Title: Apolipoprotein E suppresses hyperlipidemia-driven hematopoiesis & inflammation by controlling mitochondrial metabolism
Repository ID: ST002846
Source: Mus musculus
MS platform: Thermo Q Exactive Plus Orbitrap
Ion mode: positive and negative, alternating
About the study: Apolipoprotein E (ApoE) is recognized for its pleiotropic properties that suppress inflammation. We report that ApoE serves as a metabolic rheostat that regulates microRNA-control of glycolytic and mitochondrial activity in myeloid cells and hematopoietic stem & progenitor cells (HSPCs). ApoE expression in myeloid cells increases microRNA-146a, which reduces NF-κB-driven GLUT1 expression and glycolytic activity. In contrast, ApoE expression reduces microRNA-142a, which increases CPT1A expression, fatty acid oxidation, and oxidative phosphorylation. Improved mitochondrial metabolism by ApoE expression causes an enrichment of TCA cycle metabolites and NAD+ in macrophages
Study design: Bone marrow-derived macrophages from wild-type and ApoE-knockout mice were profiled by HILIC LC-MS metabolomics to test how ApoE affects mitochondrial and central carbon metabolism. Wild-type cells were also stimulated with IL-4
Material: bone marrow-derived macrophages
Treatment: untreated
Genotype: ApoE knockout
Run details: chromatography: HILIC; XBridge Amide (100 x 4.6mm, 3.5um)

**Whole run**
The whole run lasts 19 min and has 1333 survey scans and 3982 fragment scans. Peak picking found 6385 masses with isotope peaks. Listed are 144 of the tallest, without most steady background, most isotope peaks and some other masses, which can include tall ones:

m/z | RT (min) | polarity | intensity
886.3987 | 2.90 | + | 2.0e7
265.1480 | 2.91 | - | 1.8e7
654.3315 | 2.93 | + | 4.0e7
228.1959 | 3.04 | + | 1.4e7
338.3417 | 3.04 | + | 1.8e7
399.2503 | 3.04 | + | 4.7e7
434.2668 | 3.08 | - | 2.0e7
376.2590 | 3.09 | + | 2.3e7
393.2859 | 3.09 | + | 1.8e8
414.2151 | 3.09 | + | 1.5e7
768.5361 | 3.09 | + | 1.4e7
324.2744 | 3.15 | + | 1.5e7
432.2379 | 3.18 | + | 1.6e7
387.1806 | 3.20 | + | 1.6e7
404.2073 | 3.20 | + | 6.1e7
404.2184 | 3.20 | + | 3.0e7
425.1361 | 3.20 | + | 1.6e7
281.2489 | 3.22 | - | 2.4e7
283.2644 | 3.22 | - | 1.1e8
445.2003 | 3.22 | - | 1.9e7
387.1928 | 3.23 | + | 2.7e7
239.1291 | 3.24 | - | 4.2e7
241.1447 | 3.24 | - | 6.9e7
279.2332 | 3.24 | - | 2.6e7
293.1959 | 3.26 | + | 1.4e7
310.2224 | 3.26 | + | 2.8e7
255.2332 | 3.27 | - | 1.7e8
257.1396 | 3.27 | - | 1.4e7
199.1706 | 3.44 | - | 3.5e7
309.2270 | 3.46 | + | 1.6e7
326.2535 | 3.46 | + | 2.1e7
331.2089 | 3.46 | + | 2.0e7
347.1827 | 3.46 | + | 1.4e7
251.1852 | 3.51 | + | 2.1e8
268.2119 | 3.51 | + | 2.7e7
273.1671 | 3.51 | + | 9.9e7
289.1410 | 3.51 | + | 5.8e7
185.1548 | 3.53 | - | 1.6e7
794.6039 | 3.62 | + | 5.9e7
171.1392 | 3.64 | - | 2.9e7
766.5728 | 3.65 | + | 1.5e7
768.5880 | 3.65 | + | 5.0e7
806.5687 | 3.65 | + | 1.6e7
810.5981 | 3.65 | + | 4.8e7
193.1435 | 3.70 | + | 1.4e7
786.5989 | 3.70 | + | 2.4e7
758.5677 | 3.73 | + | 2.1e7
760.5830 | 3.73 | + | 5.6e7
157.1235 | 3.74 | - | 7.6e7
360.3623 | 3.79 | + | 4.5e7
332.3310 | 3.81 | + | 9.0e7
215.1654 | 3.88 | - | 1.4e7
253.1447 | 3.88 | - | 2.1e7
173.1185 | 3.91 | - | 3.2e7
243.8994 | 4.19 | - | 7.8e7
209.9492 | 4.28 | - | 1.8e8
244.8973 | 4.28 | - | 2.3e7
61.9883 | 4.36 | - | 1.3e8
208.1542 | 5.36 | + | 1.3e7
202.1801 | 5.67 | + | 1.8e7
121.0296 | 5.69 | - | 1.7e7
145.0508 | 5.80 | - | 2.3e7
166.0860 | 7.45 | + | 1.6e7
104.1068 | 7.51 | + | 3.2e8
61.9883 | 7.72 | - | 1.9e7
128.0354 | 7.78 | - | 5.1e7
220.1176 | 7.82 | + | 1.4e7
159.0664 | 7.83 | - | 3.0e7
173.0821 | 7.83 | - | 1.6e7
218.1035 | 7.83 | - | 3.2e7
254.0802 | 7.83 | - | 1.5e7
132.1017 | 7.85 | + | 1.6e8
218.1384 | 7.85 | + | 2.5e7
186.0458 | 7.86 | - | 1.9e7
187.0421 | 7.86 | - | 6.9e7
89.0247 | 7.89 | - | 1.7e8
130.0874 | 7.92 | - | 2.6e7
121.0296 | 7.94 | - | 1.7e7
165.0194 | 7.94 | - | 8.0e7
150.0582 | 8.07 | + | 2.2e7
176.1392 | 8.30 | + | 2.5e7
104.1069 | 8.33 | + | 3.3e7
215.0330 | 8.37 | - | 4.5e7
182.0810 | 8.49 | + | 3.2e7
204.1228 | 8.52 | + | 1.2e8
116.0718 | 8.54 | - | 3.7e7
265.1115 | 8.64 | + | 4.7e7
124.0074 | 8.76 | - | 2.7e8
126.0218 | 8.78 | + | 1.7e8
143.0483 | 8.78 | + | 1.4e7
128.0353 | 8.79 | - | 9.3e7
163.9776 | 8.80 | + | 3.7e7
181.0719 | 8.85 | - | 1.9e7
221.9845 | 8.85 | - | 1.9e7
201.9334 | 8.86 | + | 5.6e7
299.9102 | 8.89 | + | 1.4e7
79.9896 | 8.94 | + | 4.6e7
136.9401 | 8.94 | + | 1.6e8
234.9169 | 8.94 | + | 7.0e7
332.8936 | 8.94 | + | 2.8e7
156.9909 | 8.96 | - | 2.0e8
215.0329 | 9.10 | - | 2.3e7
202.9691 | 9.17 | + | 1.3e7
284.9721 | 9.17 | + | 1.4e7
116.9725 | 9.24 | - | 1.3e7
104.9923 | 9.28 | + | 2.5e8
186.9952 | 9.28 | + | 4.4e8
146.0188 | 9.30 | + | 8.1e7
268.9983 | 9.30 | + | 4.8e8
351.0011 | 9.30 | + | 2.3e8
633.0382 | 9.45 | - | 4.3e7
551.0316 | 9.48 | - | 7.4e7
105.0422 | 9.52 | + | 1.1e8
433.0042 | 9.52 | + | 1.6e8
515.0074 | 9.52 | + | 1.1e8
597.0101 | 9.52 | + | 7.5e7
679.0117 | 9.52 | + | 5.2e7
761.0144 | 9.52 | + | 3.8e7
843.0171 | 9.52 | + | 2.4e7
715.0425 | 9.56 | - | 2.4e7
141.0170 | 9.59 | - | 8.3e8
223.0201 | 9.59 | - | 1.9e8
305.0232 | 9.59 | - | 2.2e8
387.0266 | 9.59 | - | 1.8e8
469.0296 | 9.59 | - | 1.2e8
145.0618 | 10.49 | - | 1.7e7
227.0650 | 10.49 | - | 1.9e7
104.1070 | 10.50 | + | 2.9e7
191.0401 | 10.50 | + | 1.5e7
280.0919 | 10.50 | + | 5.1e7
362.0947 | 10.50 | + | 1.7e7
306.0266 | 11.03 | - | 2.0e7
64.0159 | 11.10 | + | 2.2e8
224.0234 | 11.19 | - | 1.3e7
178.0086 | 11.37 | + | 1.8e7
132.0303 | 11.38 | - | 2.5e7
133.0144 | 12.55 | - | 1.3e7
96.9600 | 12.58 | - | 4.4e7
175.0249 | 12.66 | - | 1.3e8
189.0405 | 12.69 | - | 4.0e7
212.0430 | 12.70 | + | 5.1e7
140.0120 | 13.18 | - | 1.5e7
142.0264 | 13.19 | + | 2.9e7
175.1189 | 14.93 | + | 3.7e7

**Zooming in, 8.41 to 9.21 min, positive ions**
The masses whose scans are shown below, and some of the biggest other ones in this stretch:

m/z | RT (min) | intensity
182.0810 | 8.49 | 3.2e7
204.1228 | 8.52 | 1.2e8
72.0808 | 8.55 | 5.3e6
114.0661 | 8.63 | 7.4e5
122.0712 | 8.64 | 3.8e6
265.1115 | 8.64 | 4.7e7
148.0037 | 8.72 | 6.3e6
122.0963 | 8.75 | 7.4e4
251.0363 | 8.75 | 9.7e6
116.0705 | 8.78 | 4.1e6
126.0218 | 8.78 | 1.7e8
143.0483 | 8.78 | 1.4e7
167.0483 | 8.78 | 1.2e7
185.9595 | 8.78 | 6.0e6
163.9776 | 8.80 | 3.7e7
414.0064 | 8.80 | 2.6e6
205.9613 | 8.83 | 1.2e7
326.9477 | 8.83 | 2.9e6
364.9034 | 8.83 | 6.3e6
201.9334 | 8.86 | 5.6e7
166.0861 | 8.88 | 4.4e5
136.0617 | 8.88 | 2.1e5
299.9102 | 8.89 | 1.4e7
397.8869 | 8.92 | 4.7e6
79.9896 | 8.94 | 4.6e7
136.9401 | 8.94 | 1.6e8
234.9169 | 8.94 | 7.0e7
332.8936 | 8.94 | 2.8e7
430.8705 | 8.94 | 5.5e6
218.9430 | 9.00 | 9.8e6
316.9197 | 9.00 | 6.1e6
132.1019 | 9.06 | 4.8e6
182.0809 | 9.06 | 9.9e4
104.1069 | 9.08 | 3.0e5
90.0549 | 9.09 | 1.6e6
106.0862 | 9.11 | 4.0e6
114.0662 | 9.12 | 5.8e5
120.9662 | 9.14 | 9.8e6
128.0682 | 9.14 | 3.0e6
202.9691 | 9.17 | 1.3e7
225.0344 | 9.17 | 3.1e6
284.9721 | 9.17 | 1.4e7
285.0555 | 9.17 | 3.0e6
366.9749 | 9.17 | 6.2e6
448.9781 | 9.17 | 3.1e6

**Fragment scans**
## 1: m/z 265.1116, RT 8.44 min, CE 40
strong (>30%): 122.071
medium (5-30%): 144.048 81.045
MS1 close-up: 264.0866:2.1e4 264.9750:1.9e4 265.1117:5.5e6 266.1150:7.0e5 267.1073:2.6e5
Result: Ion formula C12H17N4OS+; adduct and structure open. Confidence 1.00. Likely class: Diazines.
Peak assignments:
  81.045 C4H5N2+
  122.071 C6H8N3+
  144.048 C6H10NOS+

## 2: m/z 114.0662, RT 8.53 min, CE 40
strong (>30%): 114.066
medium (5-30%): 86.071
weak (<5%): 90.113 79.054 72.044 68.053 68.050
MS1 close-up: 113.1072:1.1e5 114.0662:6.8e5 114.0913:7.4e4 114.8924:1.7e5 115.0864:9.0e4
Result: [M+H]+ of C4H7N3O; best candidate, uncertain: Creatinine, CN1CC(=O)NC1=N. Confidence 0.57. Likely class: Carboxylic acids and derivatives.
Peak assignments:
  72.044 C3H6NO+ loss of CH2N2
  86.071 C3H8N3+ loss of CO
  114.066 C4H8N3O+ (precursor)
Candidates, with the chance of each:
  Creatinine, CN1CC(=O)NC1=N as [M+H]+ 0.57
  Creatine, CN(CC(=O)O)C(=N)N as [M+H-H2O]+ 0.05
  other 0.38

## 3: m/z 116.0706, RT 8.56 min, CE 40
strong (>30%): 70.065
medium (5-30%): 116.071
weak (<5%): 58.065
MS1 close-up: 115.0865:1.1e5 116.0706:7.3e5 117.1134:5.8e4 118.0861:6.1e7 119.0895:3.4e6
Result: [M+H]+ of C5H9NO2; probably Proline, O=C(O)C1CCCN1 or a near isomer. Confidence 0.84. Likely class: Carboxylic acids and derivatives.
Peak assignments:
  70.065 C4H8N+ loss of CH2O2
  116.071 C5H10NO2+ (precursor)
Candidates for C5H9NO2 [M+H]+, with the chance of each:
  Proline, O=C(O)C1CCCN1 0.49
  other 0.51

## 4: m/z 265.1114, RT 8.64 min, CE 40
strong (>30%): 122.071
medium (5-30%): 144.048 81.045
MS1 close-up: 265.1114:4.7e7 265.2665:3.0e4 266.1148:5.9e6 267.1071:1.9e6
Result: Ion formula C12H17N4OS+; adduct and structure open. Confidence 1.00. Likely class: Diazines.
Peak assignments:
  81.045 C4H5N2+
  122.071 C6H8N3+
  144.048 C6H10NOS+

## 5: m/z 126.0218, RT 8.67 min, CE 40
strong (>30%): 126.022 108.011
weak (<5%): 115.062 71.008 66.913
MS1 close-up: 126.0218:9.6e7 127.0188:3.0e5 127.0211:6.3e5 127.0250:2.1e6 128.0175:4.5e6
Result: Likely formula C2H7NO3S ([M+H]+, ion C2H8NO3S+). Confidence 0.78.
Peak assignments:
  108.011 C2H6NO2S+ loss of H2O
  126.022 C2H8NO3S+ (precursor)
Candidates for C2H7NO3S [M+H]+, with the chance of each:
  Taurine, NCCS(=O)(=O)O 0.48
  other 0.52

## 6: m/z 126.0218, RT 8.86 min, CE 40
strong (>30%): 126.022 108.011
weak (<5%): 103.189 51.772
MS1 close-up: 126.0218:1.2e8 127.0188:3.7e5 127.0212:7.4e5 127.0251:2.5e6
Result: Likely formula C2H7NO3S ([M+H]+, ion C2H8NO3S+). A better scan would help confirm this. Confidence 0.76.
Peak assignments:
  108.011 C2H6NO2S+ loss of H2O
  126.022 C2H8NO3S+ (precursor)
Candidates for C2H7NO3S [M+H]+, with the chance of each:
  Taurine, NCCS(=O)(=O)O 0.43
  other 0.57

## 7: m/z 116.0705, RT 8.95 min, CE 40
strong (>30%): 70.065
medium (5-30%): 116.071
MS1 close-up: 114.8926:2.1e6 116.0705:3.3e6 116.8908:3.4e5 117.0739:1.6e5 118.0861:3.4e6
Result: Likely formula C5H9NO2 ([M+H]+, ion C5H10NO2+). Confidence 0.89. Likely class: Carboxylic acids and derivatives. A better scan would help confirm this.
Peak assignments:
  70.065 C4H8N+ loss of CH2O2
  116.071 C5H10NO2+ (precursor)
Candidates for C5H9NO2 [M+H]+, with the chance of each:
  Proline, O=C(O)C1CCCN1 0.31
  Allylglycine, C=CCC(N)C(=O)O 0.05
  other 0.64

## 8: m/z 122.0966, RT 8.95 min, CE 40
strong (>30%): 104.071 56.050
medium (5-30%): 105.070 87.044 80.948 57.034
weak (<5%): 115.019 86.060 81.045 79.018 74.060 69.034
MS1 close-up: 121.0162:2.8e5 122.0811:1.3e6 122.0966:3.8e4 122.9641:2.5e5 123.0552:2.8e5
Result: Ion formula C8H12N+; adduct and structure open. The spectrum may be mixed.

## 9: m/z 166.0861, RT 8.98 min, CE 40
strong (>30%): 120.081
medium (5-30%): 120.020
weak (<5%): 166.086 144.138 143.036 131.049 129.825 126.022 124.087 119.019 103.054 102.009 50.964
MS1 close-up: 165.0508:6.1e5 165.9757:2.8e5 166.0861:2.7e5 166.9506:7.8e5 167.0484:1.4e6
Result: [M+H]+ of C9H11NO2, probably Phenylalanine, NC(Cc1ccccc1)C(=O)O. Confidence 0.77. The spectrum may be mixed.
Peak assignments:
  103.054 C8H7+ loss of CH5NO2
  120.081 C8H10N+ phenylalanine immonium
  166.086 C9H12NO2+ (precursor)
Candidates for C9H11NO2 [M+H]+, with the chance of each:
  Phenylalanine, NC(Cc1ccccc1)C(=O)O 0.77
  other 0.23

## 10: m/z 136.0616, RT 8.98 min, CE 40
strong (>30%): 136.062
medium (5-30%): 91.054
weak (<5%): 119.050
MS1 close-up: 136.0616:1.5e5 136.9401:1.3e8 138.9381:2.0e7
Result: Ion formula C5H6N5+; adduct and structure open.

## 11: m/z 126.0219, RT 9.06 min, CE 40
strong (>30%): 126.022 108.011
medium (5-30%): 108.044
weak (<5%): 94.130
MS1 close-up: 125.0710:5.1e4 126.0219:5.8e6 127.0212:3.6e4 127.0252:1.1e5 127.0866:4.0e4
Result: Likely formula C2H7NO3S ([M+H]+, ion C2H8NO3S+). Confidence 0.80.
Peak assignments:
  108.011 C2H6NO2S+ loss of H2O
  126.022 C2H8NO3S+ (precursor)
Candidates for C2H7NO3S [M+H]+, with the chance of each:
  Taurine, NCCS(=O)(=O)O 0.48
  other 0.52

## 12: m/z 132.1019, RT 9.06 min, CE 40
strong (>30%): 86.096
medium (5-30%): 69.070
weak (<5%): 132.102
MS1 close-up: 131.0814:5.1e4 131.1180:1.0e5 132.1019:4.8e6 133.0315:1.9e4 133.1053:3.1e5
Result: Tentatively Isoleucine, CCC(C)C(N)C(=O)O or a related isomer (C6H13NO2, [M+H]+). Confidence 0.53.
Peak assignments:
  69.070 C5H9+ loss of CH5NO2
  86.096 C5H12N+ loss of CH2O2
  132.102 C6H14NO2+ (precursor)
Candidates for C6H13NO2 [M+H]+, with the chance of each:
  Isoleucine, CCC(C)C(N)C(=O)O 0.32
  Leucine, CC(C)CC(N)C(=O)O 0.09
  Norleucine, CCCCC(N)C(=O)O 0.03
  other 0.56

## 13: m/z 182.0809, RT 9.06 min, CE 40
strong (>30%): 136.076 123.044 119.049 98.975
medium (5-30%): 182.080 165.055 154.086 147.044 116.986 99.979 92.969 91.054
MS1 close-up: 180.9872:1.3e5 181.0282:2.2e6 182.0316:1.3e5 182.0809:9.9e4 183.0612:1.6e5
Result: [M+H]+ of C9H11NO3; best candidate, uncertain: Tyrosine, NC(Cc1ccc(O)cc1)C(=O)O. Confidence 0.57. Likely class: Carboxylic acids and derivatives. The spectrum may be mixed.
Peak assignments:
  91.054 C7H7+ loss of C2H5NO3
  119.049 C8H7O+ loss of CH5NO2
  123.044 C7H7O2+ loss of C2H5NO
  136.076 C8H10NO+ loss of CH2O2
  147.044 C9H7O2+ loss of H2O + NH3
  154.086 C8H12NO2+ loss of CO
  165.055 C9H9O3+ loss of NH3
  182.080 C9H12NO3+ (precursor)
Candidates for C9H11NO3 [M+H]+, with the chance of each:
  Tyrosine, NC(Cc1ccc(O)cc1)C(=O)O 0.57
  other 0.43

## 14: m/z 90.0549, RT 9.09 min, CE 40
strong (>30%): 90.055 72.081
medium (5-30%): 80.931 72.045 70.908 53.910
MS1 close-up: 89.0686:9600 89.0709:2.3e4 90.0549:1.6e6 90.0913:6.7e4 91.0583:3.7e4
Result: Tentative composition C3H8NO2+. Much of the strong signal is not assigned to this ion.

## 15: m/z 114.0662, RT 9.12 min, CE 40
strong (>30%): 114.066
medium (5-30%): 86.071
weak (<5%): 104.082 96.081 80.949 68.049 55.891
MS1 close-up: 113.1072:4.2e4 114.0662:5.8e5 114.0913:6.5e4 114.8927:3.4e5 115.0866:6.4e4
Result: Ion formula C4H8N3O+; adduct and structure open. Confidence 1.00. Likely class: Carboxylic acids and derivatives.
Peak assignments:
  86.071 C3H8N3+ loss of CO
  114.066 C4H8N3O+ (precursor)

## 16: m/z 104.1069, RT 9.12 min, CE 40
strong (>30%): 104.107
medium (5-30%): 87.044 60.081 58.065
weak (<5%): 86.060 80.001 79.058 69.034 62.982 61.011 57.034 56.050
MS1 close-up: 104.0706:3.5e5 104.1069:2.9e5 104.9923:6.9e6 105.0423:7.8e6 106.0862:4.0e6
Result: [M]+ of C5H14NO; probably Choline, C[N+](C)(C)CCO or a near isomer. Confidence 0.80. Likely class: Organonitrogen compounds. The spectrum may be mixed.
Peak assignments:
  56.050 C3H6N+
  58.065 C3H8N+ loss of C2H6O
  60.081 C3H10N+ loss of C2H4O
  104.107 C5H14NO+ (precursor)
Candidates for C5H14NO [M]+, with the chance of each:
  Choline, C[N+](C)(C)CCO 0.47
  other 0.53

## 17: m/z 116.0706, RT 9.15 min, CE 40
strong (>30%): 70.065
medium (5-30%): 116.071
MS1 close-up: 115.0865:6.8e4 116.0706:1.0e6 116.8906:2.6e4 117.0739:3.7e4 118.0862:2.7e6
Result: Likely formula C5H9NO2 ([M+H]+, ion C5H10NO2+). Confidence 0.87. Likely class: Carboxylic acids and derivatives. A better scan would help confirm this.
Peak assignments:
  70.065 C4H8N+ loss of CH2O2
  116.071 C5H10NO2+ (precursor)
Candidates for C5H9NO2 [M+H]+, with the chance of each:
  Proline, O=C(O)C1CCCN1 0.42
  Allylglycine, C=CCC(N)C(=O)O 0.03
  other 0.55

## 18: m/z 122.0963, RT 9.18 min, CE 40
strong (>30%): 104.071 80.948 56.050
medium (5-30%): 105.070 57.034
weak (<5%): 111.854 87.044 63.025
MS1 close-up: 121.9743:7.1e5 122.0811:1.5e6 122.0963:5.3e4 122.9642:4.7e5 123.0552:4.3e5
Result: Likely formula C8H11N ([M+H]+, ion C8H12N+). Much of the strong signal is not assigned to this ion. The spectrum may be mixed.

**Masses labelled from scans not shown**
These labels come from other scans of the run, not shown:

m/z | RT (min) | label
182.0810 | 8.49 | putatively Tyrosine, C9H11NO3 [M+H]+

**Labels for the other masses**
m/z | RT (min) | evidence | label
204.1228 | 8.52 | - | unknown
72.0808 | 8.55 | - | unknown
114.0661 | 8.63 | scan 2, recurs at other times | tentatively Creatinine, C4H7N3O [M+H]+ (perhaps background, or a peak's tail)
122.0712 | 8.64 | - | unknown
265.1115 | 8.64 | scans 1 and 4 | C12H17N4OS+
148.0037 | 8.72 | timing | probably [M+Na]+ of the molecule that gives 126.0218 (C2H7NO3S)
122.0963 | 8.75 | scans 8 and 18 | probably C8H11N [M+H]+ (the spectrum may be mixed)
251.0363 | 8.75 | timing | probably [2M+H]+ of the molecule that gives 126.0218 (C2H7NO3S)
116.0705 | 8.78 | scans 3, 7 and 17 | likely Proline or an isomer, C5H9NO2 [M+H]+
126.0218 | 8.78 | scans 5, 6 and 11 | probably C2H7NO3S [M+H]+
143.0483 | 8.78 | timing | probably [M+NH4]+ of the molecule that gives 126.0218 (C2H7NO3S)
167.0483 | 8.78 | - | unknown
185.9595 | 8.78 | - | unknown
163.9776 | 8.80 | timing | probably [M+K]+ of the molecule that gives 126.0218 (C2H7NO3S)
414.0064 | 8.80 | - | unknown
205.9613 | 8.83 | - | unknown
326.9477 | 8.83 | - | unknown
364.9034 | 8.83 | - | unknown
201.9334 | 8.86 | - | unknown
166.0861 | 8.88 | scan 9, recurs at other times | likely Phenylalanine, C9H11NO2 [M+H]+ (the spectrum may be mixed) (perhaps background, or a peak's tail)
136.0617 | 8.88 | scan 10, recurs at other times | probably C5H6N5+ (perhaps background, or a peak's tail)
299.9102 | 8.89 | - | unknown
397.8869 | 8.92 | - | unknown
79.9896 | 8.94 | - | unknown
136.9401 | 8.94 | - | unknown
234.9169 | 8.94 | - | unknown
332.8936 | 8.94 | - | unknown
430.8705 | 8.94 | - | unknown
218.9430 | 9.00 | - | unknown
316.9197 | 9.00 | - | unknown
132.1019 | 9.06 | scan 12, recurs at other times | tentatively Isoleucine or an isomer, C6H13NO2 [M+H]+ (perhaps background, or a peak's tail)
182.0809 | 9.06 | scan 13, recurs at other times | tentatively Tyrosine, C9H11NO3 [M+H]+ (the spectrum may be mixed) (perhaps background, or a peak's tail)
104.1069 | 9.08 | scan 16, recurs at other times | likely Choline or an isomer, C5H14NO [M]+ (the spectrum may be mixed) (perhaps background, or a peak's tail)
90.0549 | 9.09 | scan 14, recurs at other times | tentatively C3H8NO2+ (the spectrum may be mixed) (perhaps background, or a peak's tail)
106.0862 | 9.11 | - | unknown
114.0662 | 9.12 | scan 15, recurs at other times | C4H8N3O+ (perhaps background, or a peak's tail)
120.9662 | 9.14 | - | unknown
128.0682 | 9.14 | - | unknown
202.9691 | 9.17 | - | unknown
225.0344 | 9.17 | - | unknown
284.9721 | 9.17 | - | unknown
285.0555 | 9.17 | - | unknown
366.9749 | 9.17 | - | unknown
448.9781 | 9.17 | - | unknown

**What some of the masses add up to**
- At 8.78 min, 5 masses probably come from one molecule, C2H7NO3S: 126.0218 [M+H]+, 148.0037 [M+Na]+, 143.0483 [M+NH4]+, 163.9776 [M+K]+ and 251.0363 [2M+H]+.